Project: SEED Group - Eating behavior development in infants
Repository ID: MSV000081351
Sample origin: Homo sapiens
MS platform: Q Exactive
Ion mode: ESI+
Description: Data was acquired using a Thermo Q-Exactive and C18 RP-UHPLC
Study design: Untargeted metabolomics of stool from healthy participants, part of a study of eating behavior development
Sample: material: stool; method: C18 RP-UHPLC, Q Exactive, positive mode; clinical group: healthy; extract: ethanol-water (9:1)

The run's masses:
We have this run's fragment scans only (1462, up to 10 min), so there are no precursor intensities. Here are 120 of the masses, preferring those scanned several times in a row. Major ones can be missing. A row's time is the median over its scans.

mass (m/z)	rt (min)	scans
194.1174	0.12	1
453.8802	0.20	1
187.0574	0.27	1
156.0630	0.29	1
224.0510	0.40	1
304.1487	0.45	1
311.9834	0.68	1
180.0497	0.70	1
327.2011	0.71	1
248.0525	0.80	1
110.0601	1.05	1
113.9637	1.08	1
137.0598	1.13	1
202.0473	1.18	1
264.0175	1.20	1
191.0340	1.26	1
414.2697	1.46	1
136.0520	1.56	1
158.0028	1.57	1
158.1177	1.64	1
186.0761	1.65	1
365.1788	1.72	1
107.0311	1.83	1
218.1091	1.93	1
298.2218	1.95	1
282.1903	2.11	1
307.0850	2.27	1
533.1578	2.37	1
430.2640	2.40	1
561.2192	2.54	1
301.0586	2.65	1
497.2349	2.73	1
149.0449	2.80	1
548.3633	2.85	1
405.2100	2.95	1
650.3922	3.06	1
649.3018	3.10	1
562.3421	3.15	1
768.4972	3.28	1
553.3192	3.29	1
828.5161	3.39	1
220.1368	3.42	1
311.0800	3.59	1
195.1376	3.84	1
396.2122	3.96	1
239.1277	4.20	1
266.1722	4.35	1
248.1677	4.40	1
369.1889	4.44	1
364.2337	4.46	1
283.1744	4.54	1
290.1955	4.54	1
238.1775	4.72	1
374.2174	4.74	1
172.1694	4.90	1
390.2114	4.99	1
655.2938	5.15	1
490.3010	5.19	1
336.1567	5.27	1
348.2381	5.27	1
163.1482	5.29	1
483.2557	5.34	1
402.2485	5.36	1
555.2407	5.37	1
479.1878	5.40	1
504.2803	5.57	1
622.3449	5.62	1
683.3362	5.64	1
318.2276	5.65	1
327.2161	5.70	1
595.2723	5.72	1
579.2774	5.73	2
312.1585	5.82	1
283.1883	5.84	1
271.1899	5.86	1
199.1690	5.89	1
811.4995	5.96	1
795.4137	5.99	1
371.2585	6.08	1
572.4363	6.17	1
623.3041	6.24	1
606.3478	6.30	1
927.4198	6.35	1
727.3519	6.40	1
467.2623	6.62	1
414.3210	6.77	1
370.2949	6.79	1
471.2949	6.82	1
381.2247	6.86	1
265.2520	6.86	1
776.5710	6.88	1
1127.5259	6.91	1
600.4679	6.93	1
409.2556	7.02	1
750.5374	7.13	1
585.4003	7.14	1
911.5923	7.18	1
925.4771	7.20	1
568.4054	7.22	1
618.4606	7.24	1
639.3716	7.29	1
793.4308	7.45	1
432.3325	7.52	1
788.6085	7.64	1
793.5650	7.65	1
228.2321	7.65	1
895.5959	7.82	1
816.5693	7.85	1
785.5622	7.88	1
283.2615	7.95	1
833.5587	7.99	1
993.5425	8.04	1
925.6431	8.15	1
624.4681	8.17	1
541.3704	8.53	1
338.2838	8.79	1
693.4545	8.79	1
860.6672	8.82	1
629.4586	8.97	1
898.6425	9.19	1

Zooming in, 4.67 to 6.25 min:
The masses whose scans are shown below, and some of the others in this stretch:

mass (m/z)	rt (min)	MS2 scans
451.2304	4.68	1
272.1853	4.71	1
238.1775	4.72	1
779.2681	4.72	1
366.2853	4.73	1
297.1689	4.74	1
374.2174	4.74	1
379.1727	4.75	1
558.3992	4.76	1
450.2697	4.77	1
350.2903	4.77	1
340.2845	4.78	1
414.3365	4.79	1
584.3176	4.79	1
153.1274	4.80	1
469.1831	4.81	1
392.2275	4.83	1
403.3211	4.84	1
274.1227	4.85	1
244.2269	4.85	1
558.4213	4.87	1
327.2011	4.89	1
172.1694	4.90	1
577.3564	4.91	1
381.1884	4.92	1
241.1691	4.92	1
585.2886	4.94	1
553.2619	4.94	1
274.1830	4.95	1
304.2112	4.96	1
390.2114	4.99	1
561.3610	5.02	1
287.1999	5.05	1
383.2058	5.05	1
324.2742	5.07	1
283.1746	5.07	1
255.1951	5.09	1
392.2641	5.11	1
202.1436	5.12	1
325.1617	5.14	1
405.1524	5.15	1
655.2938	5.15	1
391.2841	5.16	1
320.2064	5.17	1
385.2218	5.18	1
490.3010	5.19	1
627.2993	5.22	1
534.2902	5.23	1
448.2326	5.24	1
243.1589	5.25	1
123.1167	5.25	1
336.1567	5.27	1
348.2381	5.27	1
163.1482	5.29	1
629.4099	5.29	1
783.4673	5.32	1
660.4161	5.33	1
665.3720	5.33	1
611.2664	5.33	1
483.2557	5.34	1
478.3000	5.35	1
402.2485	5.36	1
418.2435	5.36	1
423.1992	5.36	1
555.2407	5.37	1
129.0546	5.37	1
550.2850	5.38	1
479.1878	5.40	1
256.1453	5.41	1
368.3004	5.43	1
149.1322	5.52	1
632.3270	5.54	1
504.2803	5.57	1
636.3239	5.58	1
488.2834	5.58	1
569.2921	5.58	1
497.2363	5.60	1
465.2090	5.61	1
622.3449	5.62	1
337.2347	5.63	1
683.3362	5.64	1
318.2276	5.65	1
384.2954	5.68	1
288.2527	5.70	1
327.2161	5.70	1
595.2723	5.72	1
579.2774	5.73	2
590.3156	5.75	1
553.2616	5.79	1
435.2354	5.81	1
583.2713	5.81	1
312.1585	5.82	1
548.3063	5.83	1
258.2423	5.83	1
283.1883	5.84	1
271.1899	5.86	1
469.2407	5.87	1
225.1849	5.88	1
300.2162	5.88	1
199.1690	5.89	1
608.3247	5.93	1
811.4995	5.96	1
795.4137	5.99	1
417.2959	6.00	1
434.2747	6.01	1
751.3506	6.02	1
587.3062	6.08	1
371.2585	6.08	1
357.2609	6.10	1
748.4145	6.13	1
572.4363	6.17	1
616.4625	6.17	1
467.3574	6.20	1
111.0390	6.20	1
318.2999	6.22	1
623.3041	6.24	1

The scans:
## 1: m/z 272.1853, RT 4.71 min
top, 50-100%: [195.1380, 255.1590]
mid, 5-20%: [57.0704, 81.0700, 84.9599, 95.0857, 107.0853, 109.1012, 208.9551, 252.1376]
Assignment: C14H26NO4+; most likely C14H22O4 as [M+NH4]+. No structure assigned. Estimated probability 0.91.
Assigned peaks:
255.1590 = C14H23O4+ (loss of NH3)
195.1380 = C12H19O2+ (loss of C2H7NO2)
109.1012 = C8H13+ (loss of C6H13NO4)
107.0853 = C8H11+ (loss of C6H15NO4)
95.0857 = C7H11+ (loss of C7H15NO4)
81.0700 = C6H9+ (loss of C8H17NO4)
57.0704 = C4H9+

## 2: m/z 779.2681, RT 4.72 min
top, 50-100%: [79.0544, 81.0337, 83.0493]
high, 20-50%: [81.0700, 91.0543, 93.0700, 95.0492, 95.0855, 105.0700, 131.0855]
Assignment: Fragments with one fitting formula: 131.0855 C10H11+, 105.0700 C8H9+, 95.0855 C7H11+, 95.0492 C6H7O+, 93.0700 C7H9+, 91.0543 C7H7+, 83.0493 C5H7O+, 81.0700 C6H9+, 81.0337 C5H5O+, 79.0544 C6H7+. Possible markers: 91.0543 (benzyl or tropylium).

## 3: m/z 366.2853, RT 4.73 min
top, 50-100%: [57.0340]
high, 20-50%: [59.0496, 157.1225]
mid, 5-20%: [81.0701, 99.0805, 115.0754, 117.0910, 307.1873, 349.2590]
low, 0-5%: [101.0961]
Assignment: C18H40NO6+; most likely C18H36O6 as [M+NH4]+. No structure assigned. Estimated probability 0.97.
Assigned peaks:
349.2590 = C18H37O6+ (loss of NH3)
157.1225 = C9H17O2+
117.0910 = C6H13O2+
115.0754 = C6H11O2+
101.0961 = C6H13O+
99.0805 = C6H11O+
81.0701 = C6H9+
59.0496 = C3H7O+
57.0340 = C3H5O+
Ranked candidates for C18H36O6 [M+NH4]+:
C=CCOCC(C)OCC(C)OCC(C)OCC(C)OCC(C)O: 0.38
C=CCOC(C)COC(C)COC(C)COC(C)COC(C)CO: 0.17
CC1COC(C)COC(C)COC(C)COC(C)COC(C)CO1: 0.16
something else: 0.29

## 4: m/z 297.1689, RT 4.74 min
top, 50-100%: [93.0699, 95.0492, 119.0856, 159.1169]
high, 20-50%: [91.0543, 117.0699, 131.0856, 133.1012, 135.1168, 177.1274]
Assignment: Formula only (level 4): C16H24O5, [M+H]+.
Assigned peaks:
177.1274 = C12H17O+ (loss of C4H8O4)
159.1169 = C12H15+ (loss of C4H10O5)
135.1168 = C10H15+ (loss of C6H10O5)
131.0856 = C10H11+ (loss of C6H14O5)
119.0856 = C9H11+ (loss of C7H14O5)
117.0699 = C9H9+ (loss of C7H16O5)
95.0492 = C6H7O+
93.0699 = C7H9+
91.0543 = C7H7+

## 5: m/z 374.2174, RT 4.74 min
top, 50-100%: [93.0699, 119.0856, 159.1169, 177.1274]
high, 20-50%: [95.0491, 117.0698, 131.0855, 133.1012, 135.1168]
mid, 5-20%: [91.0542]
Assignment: C18H32NO7+; most likely C18H28O7 as [M+NH4]+. No structure assigned. Estimated probability 0.99.
Assigned peaks:
177.1274 = C12H17O+ (loss of C6H15NO6)
159.1169 = C12H15+
135.1168 = C10H15+
131.0855 = C10H11+
119.0856 = C9H11+
117.0698 = C9H9+
95.0491 = C6H7O+
93.0699 = C7H9+
91.0542 = C7H7+

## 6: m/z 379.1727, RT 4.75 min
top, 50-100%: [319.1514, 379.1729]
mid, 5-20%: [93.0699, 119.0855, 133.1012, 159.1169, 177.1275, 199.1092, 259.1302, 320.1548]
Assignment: Elutes with scan 5, and the two masses fit one molecule, C18H28O7, as [M+NH4]+ there and [M+Na]+ here. So this ion is probably C18H28NaO7+.
Assigned peaks:
379.1729 = C18H28NaO7+ (precursor)
319.1514 = C16H24NaO5+ (loss of C2H4O2)
259.1302 = C14H20NaO3+ (loss of C4H8O4)
199.1092 = C12H16NaO+ (loss of C6H12O6)
177.1275 = C12H17O+
159.1169 = C12H15+
119.0855 = C9H11+
93.0699 = C7H9+

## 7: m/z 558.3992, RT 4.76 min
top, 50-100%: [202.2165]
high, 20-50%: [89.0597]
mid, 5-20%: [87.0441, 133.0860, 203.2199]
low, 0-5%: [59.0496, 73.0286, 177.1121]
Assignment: Best ion formula, uncertain: C30H56NO8+. Estimated probability 0.63.
Assigned peaks:
202.2165 = C12H28NO+
87.0441 = C4H7O2+
73.0286 = C3H5O2+
59.0496 = C3H7O+

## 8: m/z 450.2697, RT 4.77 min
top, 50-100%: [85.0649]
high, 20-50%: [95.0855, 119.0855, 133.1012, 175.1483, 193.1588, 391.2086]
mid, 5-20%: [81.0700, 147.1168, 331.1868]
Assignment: C21H40NO9+; most likely C21H36O9 as [M+NH4]+. No structure assigned. Estimated probability 0.92.
Assigned peaks:
193.1588 = C13H21O+
175.1483 = C13H19+
147.1168 = C11H15+
119.0855 = C9H11+
95.0855 = C7H11+
85.0649 = C5H9O+
81.0700 = C6H9+

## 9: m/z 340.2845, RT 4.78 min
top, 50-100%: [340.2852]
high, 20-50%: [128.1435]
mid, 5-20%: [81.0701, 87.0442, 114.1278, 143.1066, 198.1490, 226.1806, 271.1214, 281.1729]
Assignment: Composition C20H38NO3+; not identified further. Estimated probability 1.00.
Assigned peaks:
340.2852 = C20H38NO3+ (precursor)
226.1806 = C13H24NO2+ (loss of C7H14O)
198.1490 = C11H20NO2+ (loss of C9H18O)
143.1066 = C8H15O2+ (loss of C12H23NO)
128.1435 = C8H18N+
114.1278 = C7H16N+
87.0442 = C4H7O2+
81.0701 = C6H9+
Ranked candidates for C20H37NO3 [M+H]+:
Rociverine, CCN(CC)CC(C)OC(=O)C1CCCCC1(O)C1CCCCC1: 0.16
4-(ethylamino)-13-hydroxyoctadeca-9,11-dienoic acid, CCCCCC(O)C=CC=CCCCCC(CCC(=O)O)NCC: 0.04
something else: 0.80

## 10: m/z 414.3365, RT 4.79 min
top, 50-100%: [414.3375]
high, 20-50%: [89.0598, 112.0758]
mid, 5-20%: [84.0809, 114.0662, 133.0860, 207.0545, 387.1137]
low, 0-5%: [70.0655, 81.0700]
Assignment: Composition C27H44NO2+; not identified further. Estimated probability 0.99.
Assigned peaks:
414.3375 = C27H44NO2+ (precursor)
112.0758 = C6H10NO+
84.0809 = C5H10N+
81.0700 = C6H9+
70.0655 = C4H8N+

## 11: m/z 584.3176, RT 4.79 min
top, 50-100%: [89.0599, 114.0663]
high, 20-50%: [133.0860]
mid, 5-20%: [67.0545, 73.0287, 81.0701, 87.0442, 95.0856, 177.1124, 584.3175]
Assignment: Fragments with one fitting formula: 114.0663 C4H8N3O+, 95.0856 C7H11+, 89.0599 C4H9O2+, 87.0442 C4H7O2+, 81.0701 C6H9+, 73.0287 C3H5O2+, 67.0545 C5H7+. Possible markers: 89.0599 (polyethylene glycol unit).

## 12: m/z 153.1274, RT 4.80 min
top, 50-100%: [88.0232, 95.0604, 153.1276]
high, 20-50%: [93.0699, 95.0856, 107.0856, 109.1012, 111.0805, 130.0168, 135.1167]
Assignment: Composition C10H17O+; not identified further.

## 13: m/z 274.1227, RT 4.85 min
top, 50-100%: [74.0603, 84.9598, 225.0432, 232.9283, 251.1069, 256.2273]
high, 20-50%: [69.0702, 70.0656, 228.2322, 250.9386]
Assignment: Fragments with one fitting formula: 74.0603 C3H8NO+, 70.0656 C4H8N+, 69.0702 C5H9+. Possible markers: 70.0656 (proline immonium).

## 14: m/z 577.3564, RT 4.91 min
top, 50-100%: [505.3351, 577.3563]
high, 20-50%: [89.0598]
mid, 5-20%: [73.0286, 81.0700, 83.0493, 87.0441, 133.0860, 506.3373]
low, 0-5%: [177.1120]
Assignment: C27H54NaO11+; most likely C27H54O11 as [M+Na]+. No structure assigned. This ion alone may not settle the call. Estimated probability 0.92.
Assigned peaks:
577.3563 = C27H54NaO11+ (precursor)
177.1120 = C8H17O4+
89.0598 = C4H9O2+
87.0441 = C4H7O2+
83.0493 = C5H7O+
81.0700 = C6H9+
73.0286 = C3H5O2+

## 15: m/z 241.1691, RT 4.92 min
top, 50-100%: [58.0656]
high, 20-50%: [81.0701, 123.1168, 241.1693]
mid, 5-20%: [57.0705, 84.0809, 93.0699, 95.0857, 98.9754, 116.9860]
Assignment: Fragments with one fitting formula: 123.1168 C9H15+, 95.0857 C7H11+, 93.0699 C7H9+, 84.0809 C5H10N+, 81.0701 C6H9+, 58.0656 C3H8N+, 57.0705 C4H9+. Possible markers: 84.0809 (lysine or pipecolate immonium). Tentative formulas, best first: C16H21N2+ 0.32.

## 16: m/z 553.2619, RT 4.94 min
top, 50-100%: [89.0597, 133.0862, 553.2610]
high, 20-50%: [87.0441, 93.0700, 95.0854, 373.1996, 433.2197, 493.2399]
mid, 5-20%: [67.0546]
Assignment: Mass differences fit C2H4O2 to 493.2399, C6H12O6 to 373.1996. Fragments with one fitting formula: 95.0854 C7H11+, 93.0700 C7H9+, 89.0597 C4H9O2+, 87.0441 C4H7O2+, 67.0546 C5H7+. Possible markers: 89.0597 (polyethylene glycol unit).

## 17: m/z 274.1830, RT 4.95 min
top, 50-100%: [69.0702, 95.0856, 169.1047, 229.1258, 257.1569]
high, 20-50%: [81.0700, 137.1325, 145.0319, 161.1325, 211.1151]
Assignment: Composition C14H28NO2S+; not identified further. Estimated probability 0.93.
Assigned peaks:
257.1569 = C14H25O2S+ (loss of NH3)
229.1258 = C12H21O2S+ (loss of C2H7N)
211.1151 = C12H19OS+
169.1047 = C10H17S+ (loss of C4H11NO2)
161.1325 = C12H17+
145.0319 = C6H9O2S+ (loss of C8H19N)
137.1325 = C10H17+ (loss of C4H11NO2S)
95.0856 = C7H11+ (loss of C7H17NO2S)
81.0700 = C6H9+ (loss of C8H19NO2S)
69.0702 = C5H9+

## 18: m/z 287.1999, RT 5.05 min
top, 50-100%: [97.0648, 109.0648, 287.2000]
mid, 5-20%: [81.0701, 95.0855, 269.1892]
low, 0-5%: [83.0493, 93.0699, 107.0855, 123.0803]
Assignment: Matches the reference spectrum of 4-Androstene-3,17-dione. Formula C19H26O2, ion [M+H]+, structure CC12CCC3C(CCC4=CC(=O)CCC43C)C1CCC2=O. (Steroids and steroid derivatives).
Assigned peaks:
287.2000 = C19H27O2+ (precursor)
269.1892 = C19H25O+ (loss of H2O)
123.0803 = C8H11O+ (loss of C11H16O)
109.0648 = C7H9O+ (loss of C12H18O)
107.0855 = C8H11+ (loss of C11H16O2)
97.0648 = C6H9O+ (loss of C13H18O)
95.0855 = C7H11+ (loss of C12H16O2)
93.0699 = C7H9+ (loss of C12H18O2)
83.0493 = C5H7O+
81.0701 = C6H9+

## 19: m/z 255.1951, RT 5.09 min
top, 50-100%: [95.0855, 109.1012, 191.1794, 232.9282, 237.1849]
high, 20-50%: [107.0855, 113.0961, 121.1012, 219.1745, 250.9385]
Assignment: Composition C15H27O3+; not identified further. Estimated probability 1.00.
Assigned peaks:
237.1849 = C15H25O2+ (loss of H2O)
219.1745 = C15H23O+ (loss of 2 H2O)
191.1794 = C14H23+ (loss of CH2O2 + H2O)
121.1012 = C9H13+ (loss of C6H14O3)
113.0961 = C7H13O+ (loss of C8H14O2)
109.1012 = C8H13+ (loss of C7H14O3)
107.0855 = C8H11+ (loss of C7H16O3)
95.0855 = C7H11+ (loss of C8H16O3)

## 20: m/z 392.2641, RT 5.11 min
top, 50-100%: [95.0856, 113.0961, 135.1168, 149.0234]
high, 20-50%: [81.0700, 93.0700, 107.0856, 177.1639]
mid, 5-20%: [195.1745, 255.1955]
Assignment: C19H38NO7+; most likely C19H34O7 as [M+NH4]+. No structure assigned. Estimated probability 0.98.
Assigned peaks:
255.1955 = C15H27O3+ (loss of C4H11NO4)
195.1745 = C13H23O+ (loss of C6H15NO6)
177.1639 = C13H21+
149.0234 = C8H5O3+
135.1168 = C10H15+
113.0961 = C7H13O+
107.0856 = C8H11+
95.0856 = C7H11+
93.0700 = C7H9+
81.0700 = C6H9+

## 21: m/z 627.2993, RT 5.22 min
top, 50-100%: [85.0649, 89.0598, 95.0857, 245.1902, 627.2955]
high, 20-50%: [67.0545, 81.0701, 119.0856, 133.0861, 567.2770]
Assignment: Best ion formula, uncertain: C29H48NaO13+. This ion alone may not settle the call. Estimated probability 0.67.
Assigned peaks:
627.2955 = C29H48NaO13+ (precursor)
567.2770 = C27H44NaO11+ (loss of C2H4O2)
245.1902 = C17H25O+
119.0856 = C9H11+
95.0857 = C7H11+
89.0598 = C4H9O2+
85.0649 = C5H9O+
81.0701 = C6H9+
67.0545 = C5H7+

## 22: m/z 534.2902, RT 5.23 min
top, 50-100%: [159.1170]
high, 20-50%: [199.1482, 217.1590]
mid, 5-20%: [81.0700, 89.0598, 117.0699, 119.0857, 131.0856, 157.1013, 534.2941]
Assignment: C25H44NO11+; most likely C25H40O11 as [M+NH4]+. No structure assigned. Estimated probability 0.99.
Assigned peaks:
534.2941 = C25H44NO11+ (precursor)
217.1590 = C15H21O+
199.1482 = C15H19+
159.1170 = C12H15+
157.1013 = C12H13+
131.0856 = C10H11+
119.0857 = C9H11+
117.0699 = C9H9+
89.0598 = C4H9O2+
81.0700 = C6H9+

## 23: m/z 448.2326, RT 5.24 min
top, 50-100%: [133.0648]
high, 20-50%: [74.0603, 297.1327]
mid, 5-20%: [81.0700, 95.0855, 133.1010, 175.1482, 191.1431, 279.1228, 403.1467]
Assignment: Composition C24H34NO7+; not identified further. Estimated probability 0.98.
Assigned peaks:
297.1327 = C15H21O6+ (loss of C9H13NO)
279.1228 = C15H19O5+ (loss of C9H15NO2)
191.1431 = C13H19O+
175.1482 = C13H19+
133.0648 = C9H9O+
95.0855 = C7H11+
81.0700 = C6H9+

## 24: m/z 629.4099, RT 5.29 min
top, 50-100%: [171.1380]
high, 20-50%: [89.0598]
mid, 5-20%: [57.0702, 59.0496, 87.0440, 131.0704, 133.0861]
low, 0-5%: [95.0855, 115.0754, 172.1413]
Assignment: Composition C30H61O13+; not identified further. Estimated probability 0.95. Likely class: Fatty Acyls.
Assigned peaks:
171.1380 = C10H19O2+
131.0704 = C6H11O3+
115.0754 = C6H11O2+
95.0855 = C7H11+
89.0598 = C4H9O2+
87.0440 = C4H7O2+
59.0496 = C3H7O+
57.0702 = C4H9+

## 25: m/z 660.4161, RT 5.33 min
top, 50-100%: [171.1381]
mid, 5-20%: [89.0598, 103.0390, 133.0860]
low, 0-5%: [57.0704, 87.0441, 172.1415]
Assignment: [M+NH4]+ of C30H58O14, probably CCCCCCCC(=O)OCCOCCOCCOCCOCCOCCOCCOCCOCCOCCOCC(=O)O. Estimated probability 0.72. Likely class: Carboxylic acids and derivatives.
Assigned peaks:
171.1381 = C10H19O2+ from *CCOC(=O)CCCCCCC
103.0390 = C4H7O3+ from *CCOCC(=O)O
89.0598 = C4H9O2+
87.0441 = C4H7O2+
Ranked candidates for C30H58O14 [M+NH4]+:
CCCCCCCC(=O)OCCOCCOCCOCCOCCOCCOCCOCCOCCOCCOCC(=O)O: 0.72
something else: 0.28

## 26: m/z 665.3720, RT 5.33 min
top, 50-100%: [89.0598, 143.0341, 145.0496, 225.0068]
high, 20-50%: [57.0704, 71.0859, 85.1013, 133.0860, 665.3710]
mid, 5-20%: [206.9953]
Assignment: Appears at about the same time as scan 25, and the two masses fit one molecule, C30H58O14, as [M+NH4]+ there and [M+Na]+ here. So this ion is probably C30H58NaO14+.
Assigned peaks:
665.3710 = C30H58NaO14+ (precursor)
145.0496 = C6H9O4+
143.0341 = C6H7O4+
89.0598 = C4H9O2+
85.1013 = C6H13+
71.0859 = C5H11+
57.0704 = C4H9+
Ranked candidates for C30H58O14 [M+Na]+:
CCCCCCCC(=O)OCCOCCOCCOCCOCCOCCOCCOCCOCCOCCOCC(=O)O: 0.28
CCCCC(CC)C(=O)OCCOCCOCCOCCOCCOCCOCCOCCOCCOCCOCC(=O)O: 0.09
something else: 0.63

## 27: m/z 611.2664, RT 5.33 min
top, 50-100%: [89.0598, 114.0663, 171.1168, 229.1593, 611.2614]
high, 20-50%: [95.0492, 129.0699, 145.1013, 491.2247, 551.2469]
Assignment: Mass differences fit C2H4O2 to 551.2469. Fragments with one fitting formula: 171.1168 C13H15+, 145.1013 C11H13+, 129.0699 C10H9+, 114.0663 C4H8N3O+, 95.0492 C6H7O+, 89.0598 C4H9O2+. Possible markers: 89.0598 (polyethylene glycol unit).

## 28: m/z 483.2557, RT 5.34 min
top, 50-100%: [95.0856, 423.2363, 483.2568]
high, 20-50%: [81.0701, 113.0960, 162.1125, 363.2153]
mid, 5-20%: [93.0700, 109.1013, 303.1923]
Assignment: Best ion formula, uncertain: C23H40NaO9+. Estimated probability 0.59.
Assigned peaks:
483.2568 = C23H40NaO9+ (precursor)
423.2363 = C21H36NaO7+ (loss of C2H4O2)
303.1923 = C17H28NaO3+ (loss of C6H12O6)
113.0960 = C7H13O+
109.1013 = C8H13+
95.0856 = C7H11+
93.0700 = C7H9+
81.0701 = C6H9+

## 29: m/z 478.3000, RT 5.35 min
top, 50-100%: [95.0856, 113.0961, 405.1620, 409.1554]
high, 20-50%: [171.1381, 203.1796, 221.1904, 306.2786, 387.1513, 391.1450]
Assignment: Composition C23H44NO9+; not identified further. This scan alone may not settle the call. Estimated probability 0.90.
Assigned peaks:
306.2786 = C20H36NO+ (loss of C3H8O8)
221.1904 = C15H25O+
203.1796 = C15H23+
171.1381 = C10H19O2+
113.0961 = C7H13O+
95.0856 = C7H11+

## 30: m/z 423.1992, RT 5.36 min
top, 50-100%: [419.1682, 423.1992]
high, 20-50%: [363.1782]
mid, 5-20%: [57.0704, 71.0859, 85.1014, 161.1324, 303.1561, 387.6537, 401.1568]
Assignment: C20H32NaO8+; most likely C20H32O8 as [M+Na]+. No structure assigned.

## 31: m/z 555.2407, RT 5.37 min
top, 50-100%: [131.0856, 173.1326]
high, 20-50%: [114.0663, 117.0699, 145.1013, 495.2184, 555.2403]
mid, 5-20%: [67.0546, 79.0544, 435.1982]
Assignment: C25H40NaO12+; most likely C25H40O12 as [M+Na]+. No structure assigned. This ion alone may not settle the call. Estimated probability 0.73.
Assigned peaks:
555.2403 = C25H40NaO12+ (precursor)
495.2184 = C23H36NaO10+ (loss of C2H4O2)
435.1982 = C21H32NaO8+ (loss of C4H8O4)
173.1326 = C13H17+
145.1013 = C11H13+
131.0856 = C10H11+
117.0699 = C9H9+
79.0544 = C6H7+
67.0546 = C5H7+

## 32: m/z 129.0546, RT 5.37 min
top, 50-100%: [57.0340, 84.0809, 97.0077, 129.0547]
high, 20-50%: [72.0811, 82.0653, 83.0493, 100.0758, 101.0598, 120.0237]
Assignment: Mass differences fit CO to 101.0598, CH2O2 to 83.0493. Fragments with one fitting formula: 101.0598 C5H9O2+, 83.0493 C5H7O+, 57.0340 C3H5O+.

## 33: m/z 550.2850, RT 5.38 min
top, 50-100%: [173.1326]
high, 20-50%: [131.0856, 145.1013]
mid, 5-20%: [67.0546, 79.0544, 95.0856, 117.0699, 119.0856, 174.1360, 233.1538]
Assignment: Appears at about the same time as scan 31, and together they fit one molecule, C25H40O12, as [M+Na]+ there and [M+NH4]+ here. The ion is then C25H44NO12+.
Assigned peaks:
233.1538 = C15H21O2+
173.1326 = C13H17+
145.1013 = C11H13+
131.0856 = C10H11+
119.0856 = C9H11+
117.0699 = C9H9+
95.0856 = C7H11+
79.0544 = C6H7+
67.0546 = C5H7+

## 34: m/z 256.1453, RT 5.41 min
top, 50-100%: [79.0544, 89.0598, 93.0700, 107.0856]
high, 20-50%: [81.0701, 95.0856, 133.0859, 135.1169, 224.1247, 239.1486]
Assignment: Fragments with one fitting formula: 135.1169 C10H15+, 107.0856 C8H11+, 95.0856 C7H11+, 93.0700 C7H9+, 81.0701 C6H9+, 79.0544 C6H7+.

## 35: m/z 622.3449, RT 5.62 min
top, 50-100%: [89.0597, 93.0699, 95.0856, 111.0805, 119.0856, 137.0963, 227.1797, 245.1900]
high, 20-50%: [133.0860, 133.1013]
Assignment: C29H52NO13+; most likely C29H48O13 as [M+NH4]+. No structure assigned. Estimated probability 0.93.
Assigned peaks:
245.1900 = C17H25O+
227.1797 = C17H23+
137.0963 = C9H13O+
119.0856 = C9H11+
111.0805 = C7H11O+
95.0856 = C7H11+
93.0699 = C7H9+
89.0597 = C4H9O2+

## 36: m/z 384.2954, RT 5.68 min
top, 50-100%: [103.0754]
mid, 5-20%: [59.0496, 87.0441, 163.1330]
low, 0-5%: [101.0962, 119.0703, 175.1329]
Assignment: C18H42NO7+; most likely C18H38O7 as [M+NH4]+. No structure assigned. Estimated probability 0.93. Likely class: Organooxygen compounds.
Assigned peaks:
163.1330 = C8H19O3+
103.0754 = C5H11O2+
87.0441 = C4H7O2+
59.0496 = C3H7O+
Ranked candidates for C18H38O7 [M+NH4]+:
CCCCOCCOCCOCOCOCCOCCOCCCC (in silico): 0.21
something else: 0.79

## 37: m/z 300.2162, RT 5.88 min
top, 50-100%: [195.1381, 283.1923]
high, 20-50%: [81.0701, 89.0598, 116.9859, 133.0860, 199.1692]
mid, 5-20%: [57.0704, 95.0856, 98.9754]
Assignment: C16H30NO4+; most likely C16H26O4 as [M+NH4]+. No structure assigned. Estimated probability 0.97.
Assigned peaks:
199.1692 = C12H23O2+ (loss of C4H7NO2)
195.1381 = C12H19O2+ (loss of C4H11NO2)
95.0856 = C7H11+
81.0701 = C6H9+
57.0704 = C4H9+

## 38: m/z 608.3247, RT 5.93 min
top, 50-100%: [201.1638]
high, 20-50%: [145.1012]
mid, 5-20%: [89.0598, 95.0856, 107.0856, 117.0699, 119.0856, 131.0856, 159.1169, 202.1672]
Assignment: Best ion formula, uncertain: C28H50NO13+. This scan alone may not settle the call. Estimated probability 0.69.
Assigned peaks:
201.1638 = C15H21+
159.1169 = C12H15+
145.1012 = C11H13+
131.0856 = C10H11+
119.0856 = C9H11+
117.0699 = C9H9+
107.0856 = C8H11+
95.0856 = C7H11+
89.0598 = C4H9O2+

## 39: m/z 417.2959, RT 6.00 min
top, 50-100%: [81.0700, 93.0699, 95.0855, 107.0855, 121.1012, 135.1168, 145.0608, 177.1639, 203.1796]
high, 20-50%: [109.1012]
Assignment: C21H41N2O6+; most likely C21H40N2O6 as [M+H]+. No structure assigned. Estimated probability 0.92. Likely class: Carboxylic acids and derivatives. This scan alone may not settle the call.
Assigned peaks:
203.1796 = C15H23+
177.1639 = C13H21+
145.0608 = C5H9N2O3+
135.1168 = C10H15+
121.1012 = C9H13+
109.1012 = C8H13+
107.0855 = C8H11+
95.0855 = C7H11+
93.0699 = C7H9+
81.0700 = C6H9+
Ranked candidates for C21H40N2O6 [M+H]+:
CCCCCCCCCCCCCC(O)CC(=O)NCC(=O)NC(CO)C(=O)O (in silico): 0.13
CC(C)CCCCCCCCCCC(O)CC(=O)NCC(=O)NC(CO)C(=O)O (in silico): 0.05
something else: 0.82

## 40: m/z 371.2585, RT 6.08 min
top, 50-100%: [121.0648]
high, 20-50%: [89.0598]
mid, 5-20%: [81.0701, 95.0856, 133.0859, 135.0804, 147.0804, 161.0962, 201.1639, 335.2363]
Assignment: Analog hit: Methandrostenolone | CC12C=CC(=O)C=C1CCC1C2CCC2(C)C1CCC2(C)O | [M+H]+ | delta +70.0419 | +C4H6O. Formula C24H34O3, [M+H]+. Treat the relationship as a lead only.
Assigned peaks:
161.0962 = C11H13O+
147.0804 = C10H11O+
135.0804 = C9H11O+
121.0648 = C8H9O+
95.0856 = C7H11+
81.0701 = C6H9+

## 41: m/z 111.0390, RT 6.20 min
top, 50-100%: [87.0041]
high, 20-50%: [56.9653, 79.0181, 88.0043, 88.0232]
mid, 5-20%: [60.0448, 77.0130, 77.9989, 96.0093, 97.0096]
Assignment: Fragments with one fitting formula: 60.0448 C2H6NO+.

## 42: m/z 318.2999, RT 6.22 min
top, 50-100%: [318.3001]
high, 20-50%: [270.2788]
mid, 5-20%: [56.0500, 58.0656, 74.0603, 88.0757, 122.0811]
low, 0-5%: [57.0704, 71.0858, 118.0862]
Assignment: Composition C18H40NO3+; not identified further. Estimated probability 0.98. Likely class: Organonitrogen compounds.
Assigned peaks:
318.3001 = C18H40NO3+ (precursor)
270.2788 = C17H36NO+ (loss of CH4O2)
122.0811 = C4H12NO3+ (loss of C14H28)
118.0862 = C5H12NO2+
88.0757 = C4H10NO+
74.0603 = C3H8NO+
71.0858 = C5H11+
58.0656 = C3H8N+
57.0704 = C4H9+
56.0500 = C3H6N+

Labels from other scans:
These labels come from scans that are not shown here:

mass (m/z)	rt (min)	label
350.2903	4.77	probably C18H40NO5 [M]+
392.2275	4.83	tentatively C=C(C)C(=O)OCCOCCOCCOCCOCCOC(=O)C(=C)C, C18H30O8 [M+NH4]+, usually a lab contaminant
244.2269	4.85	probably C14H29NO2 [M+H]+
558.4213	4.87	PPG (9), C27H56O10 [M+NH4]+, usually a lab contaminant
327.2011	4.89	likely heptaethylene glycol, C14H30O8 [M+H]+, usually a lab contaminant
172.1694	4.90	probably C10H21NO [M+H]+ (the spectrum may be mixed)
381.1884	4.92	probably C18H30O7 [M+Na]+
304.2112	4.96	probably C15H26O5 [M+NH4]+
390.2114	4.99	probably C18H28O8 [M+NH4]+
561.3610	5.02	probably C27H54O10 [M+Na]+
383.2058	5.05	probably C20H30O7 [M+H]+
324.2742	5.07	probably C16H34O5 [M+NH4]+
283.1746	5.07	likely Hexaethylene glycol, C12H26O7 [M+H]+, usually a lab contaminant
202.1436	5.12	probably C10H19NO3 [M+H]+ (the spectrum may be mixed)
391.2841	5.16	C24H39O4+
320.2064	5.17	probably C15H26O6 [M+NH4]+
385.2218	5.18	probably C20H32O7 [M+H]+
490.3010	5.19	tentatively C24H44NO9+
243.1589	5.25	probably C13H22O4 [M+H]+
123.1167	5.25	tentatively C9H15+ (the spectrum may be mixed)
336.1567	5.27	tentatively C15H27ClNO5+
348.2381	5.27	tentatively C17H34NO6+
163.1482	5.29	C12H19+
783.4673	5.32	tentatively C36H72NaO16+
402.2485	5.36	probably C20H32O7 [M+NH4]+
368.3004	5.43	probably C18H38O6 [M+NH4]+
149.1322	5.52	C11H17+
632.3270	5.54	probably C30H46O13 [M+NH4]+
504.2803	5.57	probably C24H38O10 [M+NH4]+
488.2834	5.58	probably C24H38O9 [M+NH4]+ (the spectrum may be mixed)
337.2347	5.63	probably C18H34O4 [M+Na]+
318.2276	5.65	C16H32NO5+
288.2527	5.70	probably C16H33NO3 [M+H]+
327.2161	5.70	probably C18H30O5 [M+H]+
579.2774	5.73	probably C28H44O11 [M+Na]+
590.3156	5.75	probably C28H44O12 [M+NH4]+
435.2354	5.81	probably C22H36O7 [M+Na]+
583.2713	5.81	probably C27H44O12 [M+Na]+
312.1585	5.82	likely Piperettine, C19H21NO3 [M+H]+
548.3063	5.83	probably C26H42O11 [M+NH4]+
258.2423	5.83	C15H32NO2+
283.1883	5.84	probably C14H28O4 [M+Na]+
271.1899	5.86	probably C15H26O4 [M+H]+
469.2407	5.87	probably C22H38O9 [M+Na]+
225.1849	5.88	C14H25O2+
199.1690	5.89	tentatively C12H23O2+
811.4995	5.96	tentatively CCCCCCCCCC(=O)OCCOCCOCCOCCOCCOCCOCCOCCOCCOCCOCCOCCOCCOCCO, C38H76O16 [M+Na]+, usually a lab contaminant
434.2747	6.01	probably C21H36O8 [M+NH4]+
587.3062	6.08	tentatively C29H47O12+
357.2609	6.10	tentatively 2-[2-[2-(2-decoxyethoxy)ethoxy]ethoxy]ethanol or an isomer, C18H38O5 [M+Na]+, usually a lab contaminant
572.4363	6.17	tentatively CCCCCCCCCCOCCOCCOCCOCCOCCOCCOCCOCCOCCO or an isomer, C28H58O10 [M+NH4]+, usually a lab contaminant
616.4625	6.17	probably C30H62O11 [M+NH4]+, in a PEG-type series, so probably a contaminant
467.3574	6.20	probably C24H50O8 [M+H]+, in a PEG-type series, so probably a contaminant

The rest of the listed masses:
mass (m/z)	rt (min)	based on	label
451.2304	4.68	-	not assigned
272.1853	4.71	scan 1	probably C14H22O4 [M+NH4]+
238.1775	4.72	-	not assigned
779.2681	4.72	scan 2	not assigned
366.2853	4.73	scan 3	probably C18H36O6 [M+NH4]+
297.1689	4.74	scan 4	probably C16H24O5 [M+H]+
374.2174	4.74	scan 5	probably C18H28O7 [M+NH4]+
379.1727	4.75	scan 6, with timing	probably [M+Na]+ of the molecule that gives 374.2174 (C18H28O7)
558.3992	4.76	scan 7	tentatively C30H56NO8+
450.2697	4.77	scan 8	probably C21H36O9 [M+NH4]+
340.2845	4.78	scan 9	C20H38NO3+
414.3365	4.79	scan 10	C27H44NO2+
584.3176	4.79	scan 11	not assigned
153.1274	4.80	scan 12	probably C10H17O+
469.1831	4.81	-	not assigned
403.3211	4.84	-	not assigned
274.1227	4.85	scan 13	not assigned
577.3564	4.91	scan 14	probably C27H54O11 [M+Na]+
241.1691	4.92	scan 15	not assigned
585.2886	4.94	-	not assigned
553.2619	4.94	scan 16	not assigned
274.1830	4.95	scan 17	C14H28NO2S+
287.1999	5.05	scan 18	putatively 4-Androstene-3,17-dione, C19H26O2 [M+H]+
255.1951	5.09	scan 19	C15H27O3+
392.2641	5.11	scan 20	probably C19H34O7 [M+NH4]+
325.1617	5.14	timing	probably [M+Na]+ of the molecule that gives 320.2064 (C15H26O6)
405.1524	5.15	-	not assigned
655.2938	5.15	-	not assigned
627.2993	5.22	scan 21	tentatively C29H48NaO13+
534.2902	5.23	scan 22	probably C25H40O11 [M+NH4]+
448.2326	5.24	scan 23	C24H34NO7+
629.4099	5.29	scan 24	C30H61O13+
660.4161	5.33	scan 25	likely CCCCCCCC(=O)OCCOCCOCCOCCOCCOCCOCCOCCOCCOCCOCC(=O)O, C30H58O14 [M+NH4]+, usually a lab contaminant
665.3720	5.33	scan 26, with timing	probably [M+Na]+ of the molecule that gives 660.4161 (C30H58O14), usually a lab contaminant
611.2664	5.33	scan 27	not assigned
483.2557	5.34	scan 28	tentatively C23H40NaO9+
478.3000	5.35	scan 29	probably C23H44NO9+
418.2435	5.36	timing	probably [M+NH4]+ of the molecule that gives 423.1992 (C20H32O8)
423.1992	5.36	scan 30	probably C20H32O8 [M+Na]+
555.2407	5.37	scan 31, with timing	probably [M+Na]+ of the molecule that gives 550.2850 (C25H40O12)
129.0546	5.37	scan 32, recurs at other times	not assigned (perhaps background, or a peak's tail)
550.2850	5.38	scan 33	probably C25H40O12 [M+NH4]+
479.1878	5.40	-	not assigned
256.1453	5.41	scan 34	not assigned
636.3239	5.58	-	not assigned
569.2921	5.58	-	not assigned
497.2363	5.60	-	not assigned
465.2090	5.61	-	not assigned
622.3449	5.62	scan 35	probably C29H48O13 [M+NH4]+
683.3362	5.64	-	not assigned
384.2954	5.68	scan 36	probably C18H38O7 [M+NH4]+
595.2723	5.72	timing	probably [M+Na]+ of the molecule that gives 590.3156 (C28H44O12)
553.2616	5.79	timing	probably [M+Na]+ of the molecule that gives 548.3063 (C26H42O11)
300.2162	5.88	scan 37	probably C16H26O4 [M+NH4]+
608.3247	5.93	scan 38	tentatively C28H50NO13+
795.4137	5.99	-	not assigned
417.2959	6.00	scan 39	probably C21H40N2O6 [M+H]+
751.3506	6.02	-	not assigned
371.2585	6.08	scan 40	probably C24H34O3 [M+H]+
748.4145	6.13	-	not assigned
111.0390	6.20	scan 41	not assigned
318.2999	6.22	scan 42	C18H40NO3+
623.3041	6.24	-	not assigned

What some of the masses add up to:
- At 4.74 min, 2 masses probably come from one molecule, C18H28O7: 374.2174 [M+NH4]+ and 379.1727 [M+Na]+.
- At 5.17 min, 2 masses probably come from one molecule, C15H26O6: 320.2064 [M+NH4]+ and 325.1617 [M+Na]+.
- At 5.33 min, 2 masses probably come from one molecule, likely CCCCCCCC(=O)OCCOCCOCCOCCOCCOCCOCCOCCOCCOCCOCC(=O)O (C30H58O14), usually a lab contaminant: 660.4161 [M+NH4]+ and 665.3720 [M+Na]+.
- At 5.36 min, 2 masses probably come from one molecule, C20H32O8: 423.1992 [M+Na]+ and 418.2435 [M+NH4]+.
- At 5.38 min, 2 masses probably come from one molecule, C25H40O12: 550.2850 [M+NH4]+ and 555.2407 [M+Na]+.
- At 5.75 min, 2 masses probably come from one molecule, C28H44O12: 590.3156 [M+NH4]+ and 595.2723 [M+Na]+.
- At 5.83 min, 2 masses probably come from one molecule, C26H42O11: 548.3063 [M+NH4]+ and 553.2616 [M+Na]+.